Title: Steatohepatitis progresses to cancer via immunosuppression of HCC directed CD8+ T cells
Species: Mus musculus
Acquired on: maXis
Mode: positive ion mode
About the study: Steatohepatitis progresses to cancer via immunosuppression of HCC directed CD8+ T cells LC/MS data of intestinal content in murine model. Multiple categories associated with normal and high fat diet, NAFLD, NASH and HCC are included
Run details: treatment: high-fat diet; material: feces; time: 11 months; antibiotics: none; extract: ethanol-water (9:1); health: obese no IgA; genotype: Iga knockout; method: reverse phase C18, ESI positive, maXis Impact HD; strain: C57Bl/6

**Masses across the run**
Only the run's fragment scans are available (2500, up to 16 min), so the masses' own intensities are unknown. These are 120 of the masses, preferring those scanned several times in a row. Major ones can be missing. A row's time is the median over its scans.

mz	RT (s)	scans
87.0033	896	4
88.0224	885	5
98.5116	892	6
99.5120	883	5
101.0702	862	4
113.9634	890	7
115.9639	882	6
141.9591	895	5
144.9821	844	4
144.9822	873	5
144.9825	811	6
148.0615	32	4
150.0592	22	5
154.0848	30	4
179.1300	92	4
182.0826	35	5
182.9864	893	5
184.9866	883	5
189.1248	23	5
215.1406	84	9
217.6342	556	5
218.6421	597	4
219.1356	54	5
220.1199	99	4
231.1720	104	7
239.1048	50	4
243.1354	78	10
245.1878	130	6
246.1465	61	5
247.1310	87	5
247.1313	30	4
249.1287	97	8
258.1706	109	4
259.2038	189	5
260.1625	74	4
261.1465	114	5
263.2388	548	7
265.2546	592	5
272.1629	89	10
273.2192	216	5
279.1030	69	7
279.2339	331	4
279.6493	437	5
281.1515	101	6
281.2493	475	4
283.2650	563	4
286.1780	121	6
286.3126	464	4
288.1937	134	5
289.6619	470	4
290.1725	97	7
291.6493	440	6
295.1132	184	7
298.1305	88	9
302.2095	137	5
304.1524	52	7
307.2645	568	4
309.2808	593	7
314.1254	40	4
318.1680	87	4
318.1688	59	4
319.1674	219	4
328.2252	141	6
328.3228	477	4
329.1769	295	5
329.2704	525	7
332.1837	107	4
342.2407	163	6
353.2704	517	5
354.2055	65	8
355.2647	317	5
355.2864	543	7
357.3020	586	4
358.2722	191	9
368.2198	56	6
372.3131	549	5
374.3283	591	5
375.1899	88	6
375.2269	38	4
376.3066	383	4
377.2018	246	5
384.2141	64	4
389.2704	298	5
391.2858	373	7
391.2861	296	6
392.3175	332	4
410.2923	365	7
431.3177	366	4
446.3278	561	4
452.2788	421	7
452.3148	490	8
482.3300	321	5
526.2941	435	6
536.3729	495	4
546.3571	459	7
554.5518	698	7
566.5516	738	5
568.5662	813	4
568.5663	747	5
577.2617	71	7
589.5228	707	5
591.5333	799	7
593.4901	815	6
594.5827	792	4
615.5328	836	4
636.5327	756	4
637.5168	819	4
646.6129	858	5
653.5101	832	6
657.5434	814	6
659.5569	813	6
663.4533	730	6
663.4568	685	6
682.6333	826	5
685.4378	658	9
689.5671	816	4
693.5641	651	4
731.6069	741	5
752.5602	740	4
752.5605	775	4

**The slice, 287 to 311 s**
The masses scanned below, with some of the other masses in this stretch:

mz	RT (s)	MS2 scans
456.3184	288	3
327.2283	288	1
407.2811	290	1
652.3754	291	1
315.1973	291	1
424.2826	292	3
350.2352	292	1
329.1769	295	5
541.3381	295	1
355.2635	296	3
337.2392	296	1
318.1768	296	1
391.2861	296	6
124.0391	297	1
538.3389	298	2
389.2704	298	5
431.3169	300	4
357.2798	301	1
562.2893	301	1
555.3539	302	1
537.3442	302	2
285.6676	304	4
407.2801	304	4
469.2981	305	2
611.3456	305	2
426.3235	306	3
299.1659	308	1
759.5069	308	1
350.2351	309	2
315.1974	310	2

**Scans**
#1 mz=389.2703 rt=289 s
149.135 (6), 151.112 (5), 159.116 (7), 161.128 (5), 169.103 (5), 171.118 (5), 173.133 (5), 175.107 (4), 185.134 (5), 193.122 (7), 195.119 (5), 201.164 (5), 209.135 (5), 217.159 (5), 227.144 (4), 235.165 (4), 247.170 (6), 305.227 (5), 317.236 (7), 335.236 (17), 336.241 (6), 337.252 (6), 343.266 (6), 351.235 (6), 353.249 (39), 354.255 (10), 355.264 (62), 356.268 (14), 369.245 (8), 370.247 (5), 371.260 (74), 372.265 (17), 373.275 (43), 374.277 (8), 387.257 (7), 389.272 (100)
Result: Ion formula C24H37O4+; adduct and structure open. Possibly formed in the source.

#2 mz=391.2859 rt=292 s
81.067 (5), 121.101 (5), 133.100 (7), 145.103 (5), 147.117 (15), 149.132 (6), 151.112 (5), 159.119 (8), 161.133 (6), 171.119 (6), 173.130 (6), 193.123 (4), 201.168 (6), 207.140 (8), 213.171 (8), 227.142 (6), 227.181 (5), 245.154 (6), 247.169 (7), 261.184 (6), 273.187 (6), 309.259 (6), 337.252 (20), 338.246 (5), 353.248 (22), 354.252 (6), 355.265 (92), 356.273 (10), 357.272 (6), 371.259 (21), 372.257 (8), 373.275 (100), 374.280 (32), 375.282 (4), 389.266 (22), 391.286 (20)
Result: Ion formula C24H39O4+; adduct and structure open. Class: Steroids and steroid derivatives.
Assigned peaks: 391.286: precursor; 373.275: C24H37O3+ loss of H2O; 355.265: C24H35O2+ loss of 2 H2O; 337.252: C24H33O+ loss of 3 H2O; 309.259: C23H33+; 273.187: C18H25O2+; 261.184: C17H25O2+; 247.169: C16H23O2+; 245.154: C16H21O2+; 227.181: C17H23+; 207.140: C13H19O2+; 193.123: C12H17O2+; 161.133: C12H17+; 151.112: C10H15O+; 149.132: C11H17+; 147.117: C11H15+; 133.100: C10H13+; 121.101: C9H13+

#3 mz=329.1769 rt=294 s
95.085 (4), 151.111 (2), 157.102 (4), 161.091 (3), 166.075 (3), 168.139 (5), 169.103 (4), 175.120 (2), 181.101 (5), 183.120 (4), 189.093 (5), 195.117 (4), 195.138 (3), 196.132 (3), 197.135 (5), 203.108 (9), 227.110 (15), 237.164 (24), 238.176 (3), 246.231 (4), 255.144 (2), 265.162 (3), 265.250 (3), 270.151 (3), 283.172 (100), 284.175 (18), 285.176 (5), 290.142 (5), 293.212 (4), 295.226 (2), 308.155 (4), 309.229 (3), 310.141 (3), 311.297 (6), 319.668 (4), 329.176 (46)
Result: Ion formula C20H25O4+; adduct and structure open. This scan alone may not settle the call.

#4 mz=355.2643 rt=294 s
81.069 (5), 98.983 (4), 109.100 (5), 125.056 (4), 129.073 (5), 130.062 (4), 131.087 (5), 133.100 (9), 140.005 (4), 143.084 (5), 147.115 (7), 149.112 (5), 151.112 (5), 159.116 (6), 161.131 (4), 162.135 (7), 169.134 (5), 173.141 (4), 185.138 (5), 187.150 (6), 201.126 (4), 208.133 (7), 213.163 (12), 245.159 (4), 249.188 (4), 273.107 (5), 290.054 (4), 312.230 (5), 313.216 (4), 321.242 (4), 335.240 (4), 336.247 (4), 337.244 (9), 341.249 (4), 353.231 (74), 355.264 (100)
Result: Ion formula C24H35O2+; adduct and structure open. This scan alone may not settle the call.

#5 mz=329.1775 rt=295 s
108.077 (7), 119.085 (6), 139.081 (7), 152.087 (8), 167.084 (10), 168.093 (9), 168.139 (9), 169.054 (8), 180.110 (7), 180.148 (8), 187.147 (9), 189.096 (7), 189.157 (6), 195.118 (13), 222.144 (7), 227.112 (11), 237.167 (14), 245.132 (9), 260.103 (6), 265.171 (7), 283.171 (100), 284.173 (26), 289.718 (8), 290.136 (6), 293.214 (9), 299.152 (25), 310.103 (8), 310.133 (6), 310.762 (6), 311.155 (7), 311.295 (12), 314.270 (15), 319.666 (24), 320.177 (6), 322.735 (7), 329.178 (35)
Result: Tentative composition C20H25O4+.

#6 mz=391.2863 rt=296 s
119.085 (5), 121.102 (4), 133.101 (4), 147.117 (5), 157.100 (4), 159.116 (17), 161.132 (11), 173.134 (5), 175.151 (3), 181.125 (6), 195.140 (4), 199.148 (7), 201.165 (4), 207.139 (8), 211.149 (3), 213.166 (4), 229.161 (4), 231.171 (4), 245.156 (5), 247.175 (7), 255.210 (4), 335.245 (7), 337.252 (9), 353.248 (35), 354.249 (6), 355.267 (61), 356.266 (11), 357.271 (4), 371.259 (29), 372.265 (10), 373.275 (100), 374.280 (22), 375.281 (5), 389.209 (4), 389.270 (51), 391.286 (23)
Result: Tentatively cholic acid, CC(CCC(=O)O)C1CCC2C3C(O)CC4CC(O)CCC4(C)C3CC(O)C12C or a related isomer (C24H40O5, [M+H-H2O]+).

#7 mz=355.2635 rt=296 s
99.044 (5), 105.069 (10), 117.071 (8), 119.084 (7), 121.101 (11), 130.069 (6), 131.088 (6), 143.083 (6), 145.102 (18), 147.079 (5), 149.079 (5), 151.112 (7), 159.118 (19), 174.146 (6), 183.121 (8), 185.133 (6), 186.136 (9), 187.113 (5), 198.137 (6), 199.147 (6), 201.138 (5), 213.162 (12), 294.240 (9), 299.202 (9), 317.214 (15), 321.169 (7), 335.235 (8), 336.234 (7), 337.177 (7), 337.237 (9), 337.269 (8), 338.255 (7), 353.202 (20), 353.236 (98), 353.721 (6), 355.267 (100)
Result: Ion formula C24H35O2+; adduct and structure open. This scan alone may not settle the call.

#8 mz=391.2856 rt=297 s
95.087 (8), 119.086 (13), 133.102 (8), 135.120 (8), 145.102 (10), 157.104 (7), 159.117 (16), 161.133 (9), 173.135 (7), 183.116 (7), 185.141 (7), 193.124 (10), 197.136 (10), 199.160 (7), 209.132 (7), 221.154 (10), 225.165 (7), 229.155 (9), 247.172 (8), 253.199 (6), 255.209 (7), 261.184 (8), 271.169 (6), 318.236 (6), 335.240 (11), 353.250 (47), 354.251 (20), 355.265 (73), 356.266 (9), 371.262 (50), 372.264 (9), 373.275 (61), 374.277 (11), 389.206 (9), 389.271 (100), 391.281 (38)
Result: Ion formula C24H39O4+; adduct and structure open.

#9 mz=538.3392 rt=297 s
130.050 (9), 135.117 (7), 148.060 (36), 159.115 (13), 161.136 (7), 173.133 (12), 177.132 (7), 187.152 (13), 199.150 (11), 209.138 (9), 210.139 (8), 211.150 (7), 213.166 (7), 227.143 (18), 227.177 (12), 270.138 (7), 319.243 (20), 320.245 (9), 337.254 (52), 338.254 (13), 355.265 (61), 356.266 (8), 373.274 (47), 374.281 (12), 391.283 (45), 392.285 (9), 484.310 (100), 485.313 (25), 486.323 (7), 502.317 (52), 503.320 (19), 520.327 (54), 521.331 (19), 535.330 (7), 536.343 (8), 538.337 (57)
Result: Ion formula C29H48NO8+; adduct and structure open. Class: Steroids and steroid derivatives.
Assigned peaks: 538.337: precursor; 520.327: C29H46NO7+ loss of H2O; 502.317: C29H44NO6+ loss of 2 H2O; 391.283: C24H39O4+; 373.274: C24H37O3+; 355.265: C24H35O2+; 338.254: C16H36NO6+; 227.143: C16H19O+; 211.150: C16H19+; 209.138: C9H21O5+; 173.133: C13H17+; 148.060: C5H10NO4+; 135.117: C10H15+; 130.050: C5H8NO3+

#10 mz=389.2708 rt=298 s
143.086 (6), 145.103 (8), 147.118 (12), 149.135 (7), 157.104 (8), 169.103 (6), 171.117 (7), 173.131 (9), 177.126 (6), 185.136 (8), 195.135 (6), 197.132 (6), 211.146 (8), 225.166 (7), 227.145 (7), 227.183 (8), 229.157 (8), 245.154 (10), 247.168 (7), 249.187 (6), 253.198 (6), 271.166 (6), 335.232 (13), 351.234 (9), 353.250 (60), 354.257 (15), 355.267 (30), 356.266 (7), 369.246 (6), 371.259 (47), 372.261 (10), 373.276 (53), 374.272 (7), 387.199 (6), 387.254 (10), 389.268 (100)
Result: Ion formula C24H37O4+; adduct and structure open.

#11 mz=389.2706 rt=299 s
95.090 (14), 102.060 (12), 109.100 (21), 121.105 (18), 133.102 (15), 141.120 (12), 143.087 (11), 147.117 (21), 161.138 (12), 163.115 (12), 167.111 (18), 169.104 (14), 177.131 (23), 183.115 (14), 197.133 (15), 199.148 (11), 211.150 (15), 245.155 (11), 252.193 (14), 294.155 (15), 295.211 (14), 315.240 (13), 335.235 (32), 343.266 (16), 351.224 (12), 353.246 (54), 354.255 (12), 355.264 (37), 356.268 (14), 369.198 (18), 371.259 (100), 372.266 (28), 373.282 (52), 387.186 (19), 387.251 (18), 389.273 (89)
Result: Ion formula C24H37O4+; adduct and structure open.

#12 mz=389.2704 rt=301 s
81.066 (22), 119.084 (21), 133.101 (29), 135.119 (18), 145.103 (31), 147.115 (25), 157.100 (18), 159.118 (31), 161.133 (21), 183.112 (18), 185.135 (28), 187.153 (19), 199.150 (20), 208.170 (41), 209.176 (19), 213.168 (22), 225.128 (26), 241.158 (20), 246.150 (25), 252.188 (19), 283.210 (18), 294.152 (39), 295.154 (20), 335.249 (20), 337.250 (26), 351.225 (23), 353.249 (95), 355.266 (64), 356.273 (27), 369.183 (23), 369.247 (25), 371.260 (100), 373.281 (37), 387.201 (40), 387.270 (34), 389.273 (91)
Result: Mass differences fit H2O to 371.260, 2 H2O to 353.249. Candidate ion formulas, none certain: C24H37O4+, score 0.91. Under C24H37O4+: fragments: 371.260 C24H35O3+, 353.249 C24H33O2+, 241.158 C17H21O+, 199.150 C15H19+, 161.133 C12H17+, 159.118 C12H15+, 157.100 C12H13+, 145.103 C11H13+, 133.101 C10H13+, 119.084 C9H11+. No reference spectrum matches.

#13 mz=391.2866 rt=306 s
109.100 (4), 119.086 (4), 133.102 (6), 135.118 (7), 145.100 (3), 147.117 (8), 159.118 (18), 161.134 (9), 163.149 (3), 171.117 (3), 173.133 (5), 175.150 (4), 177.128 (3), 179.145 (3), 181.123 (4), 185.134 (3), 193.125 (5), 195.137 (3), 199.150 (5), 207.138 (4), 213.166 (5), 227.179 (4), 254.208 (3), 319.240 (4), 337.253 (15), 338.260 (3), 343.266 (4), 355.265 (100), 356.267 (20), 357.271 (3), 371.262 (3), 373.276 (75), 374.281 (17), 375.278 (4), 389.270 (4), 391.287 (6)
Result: Ion formula C24H39O4+; adduct and structure open. Class: Steroids and steroid derivatives. Possibly formed in the source.
Assigned peaks: 391.287: precursor; 373.276: C24H37O3+ loss of H2O; 355.265: C24H35O2+ loss of 2 H2O; 337.253: C24H33O+ loss of 3 H2O; 207.138: C13H19O2+; 199.150: C15H19+; 173.133: C13H17+; 159.118: C12H15+; 147.117: C11H15+; 133.102: C10H13+

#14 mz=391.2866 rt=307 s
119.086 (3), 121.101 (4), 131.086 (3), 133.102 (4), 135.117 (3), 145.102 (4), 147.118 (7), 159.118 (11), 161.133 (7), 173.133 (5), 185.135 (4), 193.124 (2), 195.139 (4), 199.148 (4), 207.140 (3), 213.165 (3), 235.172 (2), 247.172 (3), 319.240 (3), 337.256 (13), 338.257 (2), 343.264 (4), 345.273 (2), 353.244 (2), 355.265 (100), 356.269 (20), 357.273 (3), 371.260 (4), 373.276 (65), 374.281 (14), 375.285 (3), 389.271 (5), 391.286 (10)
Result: Ion formula C24H39O4+; adduct and structure open. Class: Steroids and steroid derivatives. Possibly formed in the source.
Assigned peaks: 391.286: precursor; 373.276: C24H37O3+ loss of H2O; 355.265: C24H35O2+ loss of 2 H2O; 173.133: C13H17+; 161.133: C12H17+; 159.118: C12H15+; 121.101: C9H13+

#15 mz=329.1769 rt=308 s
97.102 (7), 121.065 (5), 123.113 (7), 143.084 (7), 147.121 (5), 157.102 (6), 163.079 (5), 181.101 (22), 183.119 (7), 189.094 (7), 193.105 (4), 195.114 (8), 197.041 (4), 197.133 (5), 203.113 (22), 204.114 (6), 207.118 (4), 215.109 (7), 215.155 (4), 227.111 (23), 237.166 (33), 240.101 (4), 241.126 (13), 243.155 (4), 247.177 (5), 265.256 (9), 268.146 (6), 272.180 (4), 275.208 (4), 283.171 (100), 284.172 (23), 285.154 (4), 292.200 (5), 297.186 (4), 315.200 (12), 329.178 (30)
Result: Likely formula C20H24O4 ([M+H]+, ion C20H25O4+).

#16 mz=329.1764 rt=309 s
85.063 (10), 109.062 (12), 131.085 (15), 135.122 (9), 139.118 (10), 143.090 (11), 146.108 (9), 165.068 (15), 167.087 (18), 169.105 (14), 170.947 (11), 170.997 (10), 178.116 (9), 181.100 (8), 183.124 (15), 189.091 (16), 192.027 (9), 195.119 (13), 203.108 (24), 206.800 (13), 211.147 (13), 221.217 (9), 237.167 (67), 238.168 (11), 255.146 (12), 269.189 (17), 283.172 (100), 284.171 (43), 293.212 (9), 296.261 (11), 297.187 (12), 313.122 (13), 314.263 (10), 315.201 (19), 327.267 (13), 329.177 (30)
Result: Tentative composition C20H25O4+. Much of the strong signal is not assigned to this ion.

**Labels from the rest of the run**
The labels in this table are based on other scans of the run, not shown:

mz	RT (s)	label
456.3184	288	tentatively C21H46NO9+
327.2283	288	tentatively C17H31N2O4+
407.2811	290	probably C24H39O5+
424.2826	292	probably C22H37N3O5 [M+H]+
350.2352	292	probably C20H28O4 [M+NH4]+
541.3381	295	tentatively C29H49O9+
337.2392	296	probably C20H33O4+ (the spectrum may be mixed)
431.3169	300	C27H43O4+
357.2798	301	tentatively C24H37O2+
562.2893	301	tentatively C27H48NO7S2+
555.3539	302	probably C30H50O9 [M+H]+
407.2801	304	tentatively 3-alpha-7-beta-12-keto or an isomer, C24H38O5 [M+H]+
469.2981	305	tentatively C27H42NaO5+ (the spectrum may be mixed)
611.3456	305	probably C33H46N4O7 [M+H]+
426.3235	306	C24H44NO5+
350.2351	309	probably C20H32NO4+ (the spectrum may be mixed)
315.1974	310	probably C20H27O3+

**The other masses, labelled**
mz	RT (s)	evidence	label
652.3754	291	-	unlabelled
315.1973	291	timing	probably [M+H-H2O]+ of the molecule that gives 350.2352 (C20H28O4)
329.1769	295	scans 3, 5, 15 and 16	probably C20H24O4 [M+H]+
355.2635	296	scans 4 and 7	probably C24H35O2+
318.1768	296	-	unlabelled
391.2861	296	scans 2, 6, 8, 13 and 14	tentatively cholic acid or an isomer, C24H40O5 [M+H-H2O]+
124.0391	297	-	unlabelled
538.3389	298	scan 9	C29H48NO8+
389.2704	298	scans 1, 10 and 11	probably C24H37O4+
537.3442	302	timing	probably [M+H-H2O]+ of the molecule that gives 555.3539 (C30H50O9)
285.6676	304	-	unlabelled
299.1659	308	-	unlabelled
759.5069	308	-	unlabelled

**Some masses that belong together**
- At 292 s, 2 masses probably come from one molecule, C20H28O4: 350.2352 [M+NH4]+ and 315.1973 [M+H-H2O]+.
- At 302 s, 2 masses probably come from one molecule, C30H50O9: 555.3539 [M+H]+ and 537.3442 [M+H-H2O]+.